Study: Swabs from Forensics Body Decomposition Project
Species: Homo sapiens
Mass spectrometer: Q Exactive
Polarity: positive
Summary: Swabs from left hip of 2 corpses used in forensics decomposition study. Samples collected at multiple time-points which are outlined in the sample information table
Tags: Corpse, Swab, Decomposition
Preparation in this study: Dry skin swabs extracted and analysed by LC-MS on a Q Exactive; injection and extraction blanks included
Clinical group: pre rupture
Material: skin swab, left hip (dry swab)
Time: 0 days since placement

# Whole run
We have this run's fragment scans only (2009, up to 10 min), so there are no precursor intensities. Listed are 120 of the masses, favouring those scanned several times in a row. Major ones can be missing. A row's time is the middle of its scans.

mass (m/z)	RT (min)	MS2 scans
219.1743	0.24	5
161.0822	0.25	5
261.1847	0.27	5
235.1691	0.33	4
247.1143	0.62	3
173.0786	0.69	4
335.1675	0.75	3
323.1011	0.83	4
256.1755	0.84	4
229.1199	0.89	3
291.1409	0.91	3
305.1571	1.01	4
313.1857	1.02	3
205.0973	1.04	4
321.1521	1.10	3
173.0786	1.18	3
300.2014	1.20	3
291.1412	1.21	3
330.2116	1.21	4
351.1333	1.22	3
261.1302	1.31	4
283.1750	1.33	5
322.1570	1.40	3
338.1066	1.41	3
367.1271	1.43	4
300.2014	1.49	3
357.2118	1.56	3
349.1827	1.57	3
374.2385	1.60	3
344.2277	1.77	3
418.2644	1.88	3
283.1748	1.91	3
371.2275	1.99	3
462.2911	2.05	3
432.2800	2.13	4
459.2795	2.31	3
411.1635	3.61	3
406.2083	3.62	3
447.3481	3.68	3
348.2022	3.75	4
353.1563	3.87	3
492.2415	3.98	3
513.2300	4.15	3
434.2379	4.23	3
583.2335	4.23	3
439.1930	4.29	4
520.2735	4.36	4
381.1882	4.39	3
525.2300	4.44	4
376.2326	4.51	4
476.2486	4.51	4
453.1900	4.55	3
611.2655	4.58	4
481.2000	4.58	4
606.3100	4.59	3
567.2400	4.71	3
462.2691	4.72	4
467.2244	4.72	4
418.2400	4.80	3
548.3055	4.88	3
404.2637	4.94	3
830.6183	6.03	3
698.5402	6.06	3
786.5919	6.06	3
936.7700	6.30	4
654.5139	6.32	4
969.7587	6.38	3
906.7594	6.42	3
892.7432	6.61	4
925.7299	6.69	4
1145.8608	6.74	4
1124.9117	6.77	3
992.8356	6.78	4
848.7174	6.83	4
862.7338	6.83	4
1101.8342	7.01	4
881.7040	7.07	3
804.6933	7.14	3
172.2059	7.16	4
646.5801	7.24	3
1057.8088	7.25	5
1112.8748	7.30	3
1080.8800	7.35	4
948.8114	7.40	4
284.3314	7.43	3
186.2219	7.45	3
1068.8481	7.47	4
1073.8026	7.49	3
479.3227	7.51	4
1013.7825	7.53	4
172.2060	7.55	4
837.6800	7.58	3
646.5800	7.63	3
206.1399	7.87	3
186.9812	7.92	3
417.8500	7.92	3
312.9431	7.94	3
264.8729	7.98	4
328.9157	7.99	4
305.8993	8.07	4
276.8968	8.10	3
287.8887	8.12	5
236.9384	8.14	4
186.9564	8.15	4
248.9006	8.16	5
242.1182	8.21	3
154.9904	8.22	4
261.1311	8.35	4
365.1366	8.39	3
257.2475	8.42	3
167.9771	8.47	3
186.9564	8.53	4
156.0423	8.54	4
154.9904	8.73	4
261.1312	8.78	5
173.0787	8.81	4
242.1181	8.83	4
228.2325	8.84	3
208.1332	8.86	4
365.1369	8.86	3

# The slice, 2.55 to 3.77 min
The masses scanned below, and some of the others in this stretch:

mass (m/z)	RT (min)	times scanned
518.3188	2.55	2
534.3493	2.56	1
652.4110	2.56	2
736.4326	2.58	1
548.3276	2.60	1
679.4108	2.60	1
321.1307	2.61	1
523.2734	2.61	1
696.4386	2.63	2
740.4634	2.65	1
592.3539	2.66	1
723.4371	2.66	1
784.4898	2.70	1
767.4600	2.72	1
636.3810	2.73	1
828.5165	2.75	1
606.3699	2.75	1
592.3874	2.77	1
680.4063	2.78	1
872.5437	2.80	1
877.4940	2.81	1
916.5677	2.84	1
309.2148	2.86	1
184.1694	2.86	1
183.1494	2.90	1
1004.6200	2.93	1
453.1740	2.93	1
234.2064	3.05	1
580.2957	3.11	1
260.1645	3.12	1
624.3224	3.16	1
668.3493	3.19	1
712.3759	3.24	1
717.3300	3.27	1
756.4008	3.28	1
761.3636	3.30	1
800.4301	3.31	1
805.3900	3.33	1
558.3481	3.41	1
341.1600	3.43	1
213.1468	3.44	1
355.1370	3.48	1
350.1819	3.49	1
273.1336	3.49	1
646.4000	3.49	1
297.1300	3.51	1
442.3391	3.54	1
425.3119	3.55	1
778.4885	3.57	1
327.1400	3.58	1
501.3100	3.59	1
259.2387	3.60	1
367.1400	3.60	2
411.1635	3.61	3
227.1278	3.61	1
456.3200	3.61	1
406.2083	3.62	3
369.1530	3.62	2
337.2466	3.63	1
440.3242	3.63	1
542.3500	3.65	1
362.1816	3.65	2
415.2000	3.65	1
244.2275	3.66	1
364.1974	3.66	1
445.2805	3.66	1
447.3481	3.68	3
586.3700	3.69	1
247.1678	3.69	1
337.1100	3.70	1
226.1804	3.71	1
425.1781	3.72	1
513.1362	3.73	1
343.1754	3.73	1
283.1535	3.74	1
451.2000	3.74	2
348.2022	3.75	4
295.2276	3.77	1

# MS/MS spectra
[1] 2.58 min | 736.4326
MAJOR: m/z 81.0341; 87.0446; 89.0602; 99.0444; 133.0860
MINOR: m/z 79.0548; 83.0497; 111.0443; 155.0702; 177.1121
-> Candidate ion formulas, none certain: C32H66NO17+, score 0.73. The first would be C32H62O17 as [M+NH4]+. If C32H66NO17+: fragments: 99.0444 C5H7O2+, 89.0602 C4H9O2+, 87.0446 C4H7O2+.

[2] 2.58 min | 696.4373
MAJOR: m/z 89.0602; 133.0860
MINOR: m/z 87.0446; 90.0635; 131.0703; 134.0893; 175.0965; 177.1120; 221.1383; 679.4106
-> Fragment formulas: 131.0703 C6H11O3+, 89.0602 C4H9O2+, 87.0446 C4H7O2+. Likely HO-PEG15-OH, OCCOCCOCCOCCOCCOCCOCCOCCOCCOCCOCCOCCOCCOCCOCCO (C30H62O16, [M+NH4]+). (p = 0.89). Likely class: Organooxygen compounds.
Candidates for C30H62O16 [M+NH4]+, with the chance of each: HO-PEG15-OH, OCCOCCOCCOCCOCCOCCOCCOCCOCCOCCOCCOCCOCCOCCOCCO 0.89; something else 0.11

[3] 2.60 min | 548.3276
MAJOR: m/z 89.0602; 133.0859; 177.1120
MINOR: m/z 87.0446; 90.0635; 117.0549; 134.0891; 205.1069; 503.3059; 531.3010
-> Assigned ions: 205.1069 C9H17O5+, 117.0549 C5H9O3+, 89.0602 C4H9O2+, 87.0446 C4H7O2+. Ion C23H50NO13+, likely [M+NH4]+ of C23H46O13; structure open. (p = 0.99). Likely class: Carboxylic acids and derivatives.
Candidates for C23H46O13 [M+NH4]+, with the chance of each: O=C(O)CCOCCOCCOCCOCCOCCOCCOCCOCCOCCOCCO 0.20; COC(=O)COCCOCCOCCOCCOCCOCCOCCOCCOCCOCCO 0.12; O=COCCOCCOCCOCCOCCOCCOCCOCCOCCOCCOCCO (in silico) 0.11; something else 0.57

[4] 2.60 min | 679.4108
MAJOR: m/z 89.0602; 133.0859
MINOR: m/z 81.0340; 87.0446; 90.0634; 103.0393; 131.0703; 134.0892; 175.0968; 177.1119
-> Elutes with scan 2, and the two masses fit one molecule, C30H62O16, as [M+NH4]+ there and [M+H]+ here. Peaks explained: 103.0393 C4H7O3+, 89.0602 C4H9O2+, 87.0446 C4H7O2+. Likely HO-PEG15-OH, OCCOCCOCCOCCOCCOCCOCCOCCOCCOCCOCCOCCOCCOCCOCCO (C30H62O16, [M+H]+). (p = 0.86). Likely class: Organooxygen compounds.
Candidates for C30H62O16 [M+H]+, with the chance of each: HO-PEG15-OH, OCCOCCOCCOCCOCCOCCOCCOCCOCCOCCOCCOCCOCCOCCOCCO 0.86; something else 0.14

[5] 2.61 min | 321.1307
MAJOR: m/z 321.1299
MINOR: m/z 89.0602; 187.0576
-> Ion C15H22NaO6+, likely [M+Na]+ of C15H22O6; structure open. This ion alone may not settle the call. (p = 0.88)

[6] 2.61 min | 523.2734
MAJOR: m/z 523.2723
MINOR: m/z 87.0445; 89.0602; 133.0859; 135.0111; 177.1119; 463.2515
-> Low-mass fragments fit 89.0602 C4H9O2+, 87.0445 C4H7O2+. Candidate ion formulas, none certain: C28H43O7S+, score 0.25.

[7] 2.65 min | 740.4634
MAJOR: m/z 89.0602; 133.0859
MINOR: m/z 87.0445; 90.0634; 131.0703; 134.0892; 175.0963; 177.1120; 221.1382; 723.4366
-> Assigned ions: 131.0703 C6H11O3+, 89.0602 C4H9O2+, 87.0445 C4H7O2+. Likely HO-PEG16-OH, OCCOCCOCCOCCOCCOCCOCCOCCOCCOCCOCCOCCOCCOCCOCCOCCO (C32H66O17, [M+NH4]+). (p = 0.84). Likely class: Organooxygen compounds.
Candidates for C32H66O17 [M+NH4]+, with the chance of each: HO-PEG16-OH, OCCOCCOCCOCCOCCOCCOCCOCCOCCOCCOCCOCCOCCOCCOCCOCCO 0.84; something else 0.16

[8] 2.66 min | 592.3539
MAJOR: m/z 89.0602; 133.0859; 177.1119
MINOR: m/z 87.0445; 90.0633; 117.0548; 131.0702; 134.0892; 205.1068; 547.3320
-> Assigned ions: 205.1068 C9H17O5+, 89.0602 C4H9O2+, 87.0445 C4H7O2+. Ion C25H54NO14+, likely [M+NH4]+ of C25H50O14; structure open. (p = 0.85). Likely class: Carboxylic acids and derivatives.
Candidates for C25H50O14 [M+NH4]+, with the chance of each: O=C(O)CCOCCOCCOCCOCCOCCOCCOCCOCCOCCOCCOCCO 0.13; O=COCCOCCOCCOCCOCCOCCOCCOCCOCCOCCOCCOCCO (in silico) 0.12; COC(=O)COCCOCCOCCOCCOCCOCCOCCOCCOCCOCCOCCO 0.09; something else 0.66

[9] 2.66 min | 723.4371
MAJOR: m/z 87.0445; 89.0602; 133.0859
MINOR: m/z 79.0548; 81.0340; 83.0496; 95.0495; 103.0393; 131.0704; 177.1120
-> Comes out with scan 7, and together they fit one molecule, C32H66O17, as [M+NH4]+ there and [M+H]+ here. Likely HO-PEG16-OH, OCCOCCOCCOCCOCCOCCOCCOCCOCCOCCOCCOCCOCCOCCOCCOCCO (C32H66O17, [M+H]+). (p = 0.85). Likely class: Organooxygen compounds. This scan alone may not settle the call.
Candidates for C32H66O17 [M+H]+, with the chance of each: HO-PEG16-OH, OCCOCCOCCOCCOCCOCCOCCOCCOCCOCCOCCOCCOCCOCCOCCOCCO 0.85; something else 0.15

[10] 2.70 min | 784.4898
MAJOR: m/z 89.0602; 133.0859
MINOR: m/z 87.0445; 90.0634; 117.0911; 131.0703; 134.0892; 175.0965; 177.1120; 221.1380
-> Fragments: 175.0965 C8H15O4+, 131.0703 C6H11O3+, 89.0602 C4H9O2+, 87.0445 C4H7O2+. Likely HO-PEG17-OH, OCCOCCOCCOCCOCCOCCOCCOCCOCCOCCOCCOCCOCCOCCOCCOCCOCCO (C34H70O18, [M+NH4]+). (p = 0.87). Likely class: Organooxygen compounds.
Candidates for C34H70O18 [M+NH4]+, with the chance of each: HO-PEG17-OH, OCCOCCOCCOCCOCCOCCOCCOCCOCCOCCOCCOCCOCCOCCOCCOCCOCCO 0.87; something else 0.13

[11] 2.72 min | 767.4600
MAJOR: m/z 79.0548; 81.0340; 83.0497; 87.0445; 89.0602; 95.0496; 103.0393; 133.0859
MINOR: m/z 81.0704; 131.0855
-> Low-mass fragments fit 103.0393 C4H7O3+, 89.0602 C4H9O2+, 87.0445 C4H7O2+, 81.0340 C5H5O+, 79.0548 C6H7+.

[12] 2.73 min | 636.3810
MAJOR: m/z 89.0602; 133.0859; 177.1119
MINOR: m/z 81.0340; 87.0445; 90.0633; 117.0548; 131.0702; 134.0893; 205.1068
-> Fragments: 205.1068 C9H17O5+, 89.0602 C4H9O2+. Ion C27H58NO15+, likely [M+NH4]+ of C27H54O15; structure open. (p = 0.98). Likely class: Carboxylic acids and derivatives.
Candidates for C27H54O15 [M+NH4]+, with the chance of each: O=C(O)CCOCCOCCOCCOCCOCCOCCOCCOCCOCCOCCOCCOCCO 0.18; COC(=O)COCCOCCOCCOCCOCCOCCOCCOCCOCCOCCOCCOCCO 0.13; O=COCCOCCOCCOCCOCCOCCOCCOCCOCCOCCOCCOCCOCCO (in silico) 0.05; something else 0.64

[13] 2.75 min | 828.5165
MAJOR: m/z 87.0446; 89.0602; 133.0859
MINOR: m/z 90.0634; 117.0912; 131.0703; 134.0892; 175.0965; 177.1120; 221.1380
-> Fragment formulas: 131.0703 C6H11O3+, 89.0602 C4H9O2+, 87.0446 C4H7O2+. Likely OCCOCCOCCOCCOCCOCCOCCOCCOCCOCCOCCOCCOCCOCCOCCOCCOCCOCCO (C36H74O19, [M+NH4]+). (p = 0.70). Likely class: Organooxygen compounds.
Candidates for C36H74O19 [M+NH4]+, with the chance of each: OCCOCCOCCOCCOCCOCCOCCOCCOCCOCCOCCOCCOCCOCCOCCOCCOCCOCCO 0.70; something else 0.30

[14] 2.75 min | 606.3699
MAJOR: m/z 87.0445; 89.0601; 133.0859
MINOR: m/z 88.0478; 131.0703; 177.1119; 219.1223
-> Ion C26H56NO14+, likely [M+NH4]+ of C26H52O14; structure open. (p = 0.99). Likely class: Carboxylic acids and derivatives.
Candidates for C26H52O14 [M+NH4]+, with the chance of each: CC(=O)OCCOCCOCCOCCOCCOCCOCCOCCOCCOCCOCCOCCO (in silico) 0.23; something else 0.77

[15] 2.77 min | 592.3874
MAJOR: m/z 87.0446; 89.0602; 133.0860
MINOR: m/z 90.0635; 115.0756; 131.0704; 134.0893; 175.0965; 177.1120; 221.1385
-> Assigned ions: 131.0704 C6H11O3+, 89.0602 C4H9O2+, 87.0446 C4H7O2+. Ion C26H58NO13+, likely [M+NH4]+ of C26H54O13; structure open. (p = 0.75). Likely class: Organooxygen compounds.
Candidates for C26H54O13 [M+NH4]+, with the chance of each: CCOCCOCCOCCOCCOCCOCCOCCOCCOCCOCCOCCOCCO 0.43; OCCOCCOCCOCCOCCOCCCCOCCOCCOCCOCCOCCOCCO 0.05; something else 0.52

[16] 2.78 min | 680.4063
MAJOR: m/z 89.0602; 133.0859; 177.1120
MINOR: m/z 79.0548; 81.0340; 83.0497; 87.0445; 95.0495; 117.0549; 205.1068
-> Low-mass fragments fit 89.0602 C4H9O2+, 87.0445 C4H7O2+, 83.0497 C5H7O+, 81.0340 C5H5O+, 79.0548 C6H7+. Candidate ion formulas, none certain: C29H62NO16+, score 0.36. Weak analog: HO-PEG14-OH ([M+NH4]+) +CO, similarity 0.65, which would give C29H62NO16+.

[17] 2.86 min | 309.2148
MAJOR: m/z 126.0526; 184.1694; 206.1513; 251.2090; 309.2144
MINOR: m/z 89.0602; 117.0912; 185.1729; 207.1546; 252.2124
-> Assigned product ions: 251.2090 C13H28N2NaO+, 206.1513 C11H21NNaO+, 184.1694 C11H22NO+, 126.0526 C4H9NNaO2+, 117.0912 C6H13O2+. Likely carboxymethyl-dimethyl-[3-(octanoylamino)propyl]azanium, CCCCCCCC(=O)NCCC[N+](C)(C)CC(=O)[O-] (C15H30N2O3, [M+Na]+). (p = 0.70). Likely class: Carboxylic acids and derivatives.
Candidates for C15H30N2O3 [M+Na]+, with the chance of each: carboxymethyl-dimethyl-[3-(octanoylamino)propyl]azanium, CCCCCCCC(=O)NCCC[N+](C)(C)CC(=O)[O-] 0.70; something else 0.30

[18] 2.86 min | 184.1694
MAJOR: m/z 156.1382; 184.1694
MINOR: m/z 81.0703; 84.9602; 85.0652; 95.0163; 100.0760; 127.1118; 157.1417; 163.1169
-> Precursor loses C2H4 to 156.1382. Assigned ions: 156.1382 C9H18NO+, 127.1118 C8H15O+, 100.0760 C5H10NO+, 85.0652 C5H9O+. Ion C11H22NO+, likely [M+H]+ of C11H21NO; structure open. (p = 0.82)

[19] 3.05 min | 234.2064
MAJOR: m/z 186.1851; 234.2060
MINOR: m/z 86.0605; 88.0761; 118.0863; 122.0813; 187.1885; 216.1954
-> Peaks explained: 186.1851 C11H24NO+, 122.0813 C4H12NO3+, 88.0761 C4H10NO+. The ion is C12H28NO3+. (p = 0.99)

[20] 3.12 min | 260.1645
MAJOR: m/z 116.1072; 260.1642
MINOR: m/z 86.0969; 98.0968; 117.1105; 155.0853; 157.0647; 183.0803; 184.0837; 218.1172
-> Peaks explained: 183.0803 C13H11O+, 157.0647 C11H9O+, 155.0853 C12H11+, 116.1072 C6H14NO+, 98.0968 C6H12N+, 86.0969 C5H12N+. Ion C16H22NO2+, likely [M+H]+ of C16H21NO2; structure open. (p = 1.00)

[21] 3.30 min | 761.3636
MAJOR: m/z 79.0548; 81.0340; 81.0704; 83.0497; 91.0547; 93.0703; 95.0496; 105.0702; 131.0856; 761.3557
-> Low-mass fragments fit 131.0856 C10H11+, 95.0496 C6H7O+, 83.0497 C5H7O+, 81.0340 C5H5O+, 79.0548 C6H7+.

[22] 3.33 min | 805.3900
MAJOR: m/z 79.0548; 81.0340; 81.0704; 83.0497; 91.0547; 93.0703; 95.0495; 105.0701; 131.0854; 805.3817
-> Low-mass fragments fit 131.0854 C10H11+, 95.0495 C6H7O+, 83.0497 C5H7O+, 81.0340 C5H5O+, 79.0548 C6H7+.

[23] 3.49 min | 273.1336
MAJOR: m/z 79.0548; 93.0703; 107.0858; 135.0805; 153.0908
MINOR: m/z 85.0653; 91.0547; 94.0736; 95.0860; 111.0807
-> Ion C13H21O6+, likely [M+H]+ of C13H20O6; structure open. (p = 0.97)

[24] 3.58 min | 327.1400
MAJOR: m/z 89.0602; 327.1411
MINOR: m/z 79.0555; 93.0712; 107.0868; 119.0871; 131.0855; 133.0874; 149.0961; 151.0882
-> Low-mass fragments fit 131.0855 C10H11+, 89.0602 C4H9O2+.

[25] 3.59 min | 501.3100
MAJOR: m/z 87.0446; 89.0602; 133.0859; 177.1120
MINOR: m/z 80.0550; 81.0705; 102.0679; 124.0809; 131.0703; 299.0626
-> Low-mass fragments fit 89.0602 C4H9O2+, 87.0446 C4H7O2+, 81.0705 C6H9+.

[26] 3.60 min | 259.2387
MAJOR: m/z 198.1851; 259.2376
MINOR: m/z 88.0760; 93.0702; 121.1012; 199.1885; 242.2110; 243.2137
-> Assigned ions: 242.2110 C14H28NO2+, 198.1851 C12H24NO+. Ion C14H31N2O2+, likely [M+H]+ of C14H30N2O2; structure open. (p = 0.98).
Candidates for C14H30N2O2 [M+H]+, with the chance of each: N-[2-(2-hydroxyethylamino)ethyl]decanamide, CCCCCCCCCC(=O)NCCNCCO 0.15; something else 0.85

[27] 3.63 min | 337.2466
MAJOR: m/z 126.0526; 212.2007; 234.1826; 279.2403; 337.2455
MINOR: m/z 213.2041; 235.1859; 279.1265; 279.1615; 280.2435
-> Fragments: 279.2403 C15H32N2NaO+, 126.0526 C4H9NNaO2+. Likely 2-[3-(decanoylamino)propyl-dimethylazaniumyl]acetate, CCCCCCCCCC(=O)NCCC[N+](C)(C)CC(=O)[O-] (C17H34N2O3, [M+Na]+). (p = 0.71).
Candidates for C17H34N2O3 [M+Na]+, with the chance of each: 2-[3-(decanoylamino)propyl-dimethylazaniumyl]acetate, CCCCCCCCCC(=O)NCCC[N+](C)(C)CC(=O)[O-] 0.71; something else 0.29

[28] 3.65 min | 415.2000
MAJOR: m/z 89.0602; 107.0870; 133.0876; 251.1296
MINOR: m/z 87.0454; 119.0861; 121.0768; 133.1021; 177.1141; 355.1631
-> Low-mass fragments fit 121.0768 C7H9N2+, 119.0861 C9H11+, 89.0602 C4H9O2+.

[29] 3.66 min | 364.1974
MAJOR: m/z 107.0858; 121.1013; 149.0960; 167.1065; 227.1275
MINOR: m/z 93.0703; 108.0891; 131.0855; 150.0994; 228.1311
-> Assigned product ions: 227.1275 C12H19O4+, 149.0960 C10H13O+, 107.0858 C8H11+. Ion C16H30NO8+, likely [M+NH4]+ of C16H26O8; structure open. (p = 0.99)

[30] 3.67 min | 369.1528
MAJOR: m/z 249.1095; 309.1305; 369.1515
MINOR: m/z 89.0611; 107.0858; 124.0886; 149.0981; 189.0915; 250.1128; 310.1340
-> Comes out with scan 29, and the two masses fit one molecule, C16H26O8, as [M+NH4]+ there and [M+Na]+ here. So this ion is probably C16H26NaO8+.

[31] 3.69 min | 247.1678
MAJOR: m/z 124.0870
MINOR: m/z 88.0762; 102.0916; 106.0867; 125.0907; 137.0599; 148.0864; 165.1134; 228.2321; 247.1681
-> The ion is C12H19N6+. (p = 0.97)

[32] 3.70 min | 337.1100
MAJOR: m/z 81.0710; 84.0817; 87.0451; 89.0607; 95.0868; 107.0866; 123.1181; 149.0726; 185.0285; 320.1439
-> Low-mass fragments fit 89.0607 C4H9O2+, 84.0817 C5H10N+.

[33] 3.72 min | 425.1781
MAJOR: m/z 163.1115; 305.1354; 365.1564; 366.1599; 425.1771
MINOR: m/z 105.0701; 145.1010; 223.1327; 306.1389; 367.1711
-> Assigned product ions: 365.1564 C17H26NaO7+, 305.1354 C15H22NaO5+. Ion C19H30NaO9+, likely [M+Na]+ of C19H30O9; structure open. (p = 0.96).
Candidates for C19H30O9 [M+Na]+, with the chance of each: CCC(OC(C)=O)C(C)C1OC(OC(C)=O)(C(=O)OC)CC(OC(C)=O)C1C 0.07; CC(=O)OCC(OC(C)=O)C(OC(C)=O)C1OC(C)(C)CC(OC(C)=O)C1C 0.05; CCC(OC(C)=O)C(OC(C)=O)C1OC(C)(C(=O)OC)CC(OC(C)=O)C1C 0.04; CCC(OC(C)=O)C(OC(C)=O)C1OC(OC(C)=O)(C(=O)OC)CC(C)C1C 0.04; something else 0.80

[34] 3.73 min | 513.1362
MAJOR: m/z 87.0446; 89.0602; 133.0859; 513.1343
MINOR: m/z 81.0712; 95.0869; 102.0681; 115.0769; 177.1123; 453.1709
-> Low-mass fragments fit 89.0602 C4H9O2+, 87.0446 C4H7O2+.

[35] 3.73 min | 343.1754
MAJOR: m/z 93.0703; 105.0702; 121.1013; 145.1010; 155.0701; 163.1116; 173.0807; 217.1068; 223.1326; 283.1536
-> Fragments: 223.1326 C13H19O3+, 173.0807 C8H13O4+, 163.1116 C11H15O+, 155.0701 C8H11O3+. Ion C17H27O7+, likely [M+H]+ of C17H26O7; structure open. (p = 0.98) Likely class: Carboxylic acids and derivatives.

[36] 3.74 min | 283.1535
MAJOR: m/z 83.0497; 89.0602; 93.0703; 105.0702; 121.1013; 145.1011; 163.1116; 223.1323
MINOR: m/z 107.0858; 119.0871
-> Peaks explained: 223.1323 C13H19O3+, 163.1116 C11H15O+, 145.1011 C11H13+, 121.1013 C9H13+. Ion C15H23O5+, likely [M+H]+ of C15H22O5; structure open. (p = 0.99)

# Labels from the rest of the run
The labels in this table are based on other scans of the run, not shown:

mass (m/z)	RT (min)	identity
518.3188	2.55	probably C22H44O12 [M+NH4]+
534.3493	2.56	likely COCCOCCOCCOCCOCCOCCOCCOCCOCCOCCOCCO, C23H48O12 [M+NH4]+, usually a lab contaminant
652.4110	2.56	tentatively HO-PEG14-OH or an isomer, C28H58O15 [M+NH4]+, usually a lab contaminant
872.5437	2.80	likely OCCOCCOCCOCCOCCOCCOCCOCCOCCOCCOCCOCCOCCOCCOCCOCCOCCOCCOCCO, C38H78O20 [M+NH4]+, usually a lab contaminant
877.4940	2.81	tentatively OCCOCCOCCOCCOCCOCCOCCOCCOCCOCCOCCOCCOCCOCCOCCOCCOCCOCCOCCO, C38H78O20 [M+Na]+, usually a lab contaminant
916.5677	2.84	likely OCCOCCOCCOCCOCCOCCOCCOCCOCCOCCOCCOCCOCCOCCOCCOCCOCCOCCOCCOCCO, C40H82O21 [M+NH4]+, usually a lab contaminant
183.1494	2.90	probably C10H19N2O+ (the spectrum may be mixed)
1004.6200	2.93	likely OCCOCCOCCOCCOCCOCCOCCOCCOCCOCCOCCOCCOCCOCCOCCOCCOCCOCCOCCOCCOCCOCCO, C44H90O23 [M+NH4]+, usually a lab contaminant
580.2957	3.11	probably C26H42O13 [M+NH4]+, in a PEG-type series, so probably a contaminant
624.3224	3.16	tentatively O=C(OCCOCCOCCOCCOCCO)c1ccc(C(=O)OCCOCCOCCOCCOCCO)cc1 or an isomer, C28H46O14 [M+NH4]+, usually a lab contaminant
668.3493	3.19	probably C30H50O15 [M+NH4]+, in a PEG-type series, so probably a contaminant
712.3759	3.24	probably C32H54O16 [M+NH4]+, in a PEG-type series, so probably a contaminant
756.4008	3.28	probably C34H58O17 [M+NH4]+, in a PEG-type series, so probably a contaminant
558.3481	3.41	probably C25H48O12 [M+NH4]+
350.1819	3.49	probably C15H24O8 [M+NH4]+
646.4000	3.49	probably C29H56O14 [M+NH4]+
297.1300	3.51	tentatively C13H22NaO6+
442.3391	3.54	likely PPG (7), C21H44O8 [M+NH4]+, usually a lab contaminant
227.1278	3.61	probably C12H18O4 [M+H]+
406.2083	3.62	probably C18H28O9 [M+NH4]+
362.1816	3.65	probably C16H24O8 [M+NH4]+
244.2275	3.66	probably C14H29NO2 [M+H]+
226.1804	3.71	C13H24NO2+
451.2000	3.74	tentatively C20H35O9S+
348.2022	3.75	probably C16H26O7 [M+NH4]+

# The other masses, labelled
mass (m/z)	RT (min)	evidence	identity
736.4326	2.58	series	probably an ethoxylated polymer, in a series with steps of C2H4O
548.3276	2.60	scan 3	probably C23H46O13 [M+NH4]+, in a PEG-type series, so probably a contaminant
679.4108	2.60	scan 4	likely HO-PEG15-OH, C30H62O16 [M+H]+, usually a lab contaminant
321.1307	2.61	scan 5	probably C15H22O6 [M+Na]+
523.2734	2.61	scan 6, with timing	probably [M+Na]+ of the molecule that gives 518.3188 (C22H44O12)
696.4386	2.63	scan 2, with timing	probably [M+NH4]+ of the molecule that gives 679.4108 (likely HO-PEG15-OH), usually a lab contaminant
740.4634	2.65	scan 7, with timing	probably [M+NH4]+ of the molecule that gives 723.4371 (likely HO-PEG16-OH), usually a lab contaminant
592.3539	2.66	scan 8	probably C25H50O14 [M+NH4]+, in a PEG-type series, so probably a contaminant
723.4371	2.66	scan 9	likely HO-PEG16-OH, C32H66O17 [M+H]+, usually a lab contaminant
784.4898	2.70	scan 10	likely HO-PEG17-OH, C34H70O18 [M+NH4]+, usually a lab contaminant
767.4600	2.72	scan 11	no label
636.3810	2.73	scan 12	probably C27H54O15 [M+NH4]+, in a PEG-type series, so probably a contaminant
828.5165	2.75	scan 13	likely OCCOCCOCCOCCOCCOCCOCCOCCOCCOCCOCCOCCOCCOCCOCCOCCOCCOCCO, C36H74O19 [M+NH4]+, usually a lab contaminant
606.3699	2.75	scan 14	probably C26H52O14 [M+NH4]+
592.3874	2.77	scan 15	probably C26H54O13 [M+NH4]+
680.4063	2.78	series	probably an ethoxylated polymer, in a series with steps of C2H4O
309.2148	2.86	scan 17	likely carboxymethyl-dimethyl-[3-(octanoylamino)propyl]azanium, C15H30N2O3 [M+Na]+, usually a lab contaminant
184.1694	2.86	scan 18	probably C11H21NO [M+H]+
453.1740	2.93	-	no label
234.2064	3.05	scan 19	C12H28NO3+
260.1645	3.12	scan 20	probably C16H21NO2 [M+H]+
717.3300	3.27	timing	probably [M+Na]+ of the molecule that gives 712.3759 (C32H54O16), in a PEG-type series, so probably a contaminant
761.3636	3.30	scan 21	no label
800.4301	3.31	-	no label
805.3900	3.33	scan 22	no label
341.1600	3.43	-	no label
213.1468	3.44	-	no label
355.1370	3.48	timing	probably [M+Na]+ of the molecule that gives 350.1819 (C15H24O8)
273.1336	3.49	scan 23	probably C13H20O6 [M+H]+
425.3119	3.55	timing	probably [M+H]+ of the molecule that gives 442.3391 (likely PPG (7)), usually a lab contaminant
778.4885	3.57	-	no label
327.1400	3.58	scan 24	no label
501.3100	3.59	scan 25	no label
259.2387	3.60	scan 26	probably C14H30N2O2 [M+H]+
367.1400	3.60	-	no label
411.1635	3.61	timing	probably [M+Na]+ of the molecule that gives 406.2083 (C18H28O9)
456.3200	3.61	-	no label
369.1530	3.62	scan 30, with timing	probably [M+Na]+ of the molecule that gives 364.1974 (C16H26O8)
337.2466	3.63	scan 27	likely 2-[3-(decanoylamino)propyl-dimethylazaniumyl]acetate, C17H34N2O3 [M+Na]+, usually a lab contaminant
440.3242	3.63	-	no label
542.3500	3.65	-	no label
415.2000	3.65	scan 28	no label
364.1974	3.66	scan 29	probably C16H26O8 [M+NH4]+
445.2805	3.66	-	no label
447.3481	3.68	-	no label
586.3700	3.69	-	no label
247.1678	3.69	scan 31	C12H19N6+
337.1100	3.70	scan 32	no label
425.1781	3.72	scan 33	probably C19H30O9 [M+Na]+
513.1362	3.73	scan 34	no label
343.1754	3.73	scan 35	probably C17H26O7 [M+H]+
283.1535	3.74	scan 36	probably C15H22O5 [M+H]+
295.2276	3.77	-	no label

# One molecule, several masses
- At 2.55 min, 2 masses probably come from one molecule, C22H44O12: 518.3188 [M+NH4]+ and 523.2734 [M+Na]+.
- At 2.60 min, 2 masses probably come from one molecule, likely HO-PEG15-OH (C30H62O16), usually a lab contaminant: 679.4108 [M+H]+ and 696.4386 [M+NH4]+.
- At 2.66 min, 2 masses probably come from one molecule, likely HO-PEG16-OH (C32H66O17), usually a lab contaminant: 723.4371 [M+H]+ and 740.4634 [M+NH4]+.
- At 3.24 min, 2 masses probably come from one molecule, C32H54O16, in a PEG-type series, so probably a contaminant: 712.3759 [M+NH4]+ and 717.3300 [M+Na]+.
- At 3.49 min, 2 masses probably come from one molecule, C15H24O8: 350.1819 [M+NH4]+ and 355.1370 [M+Na]+.
- At 3.54 min, 2 masses probably come from one molecule, likely PPG (7) (C21H44O8), usually a lab contaminant: 442.3391 [M+NH4]+ and 425.3119 [M+H]+.
- At 3.62 min, 2 masses probably come from one molecule, C18H28O9: 406.2083 [M+NH4]+ and 411.1635 [M+Na]+.
- At 3.66 min, 2 masses probably come from one molecule, C16H26O8: 364.1974 [M+NH4]+ and 369.1530 [M+Na]+.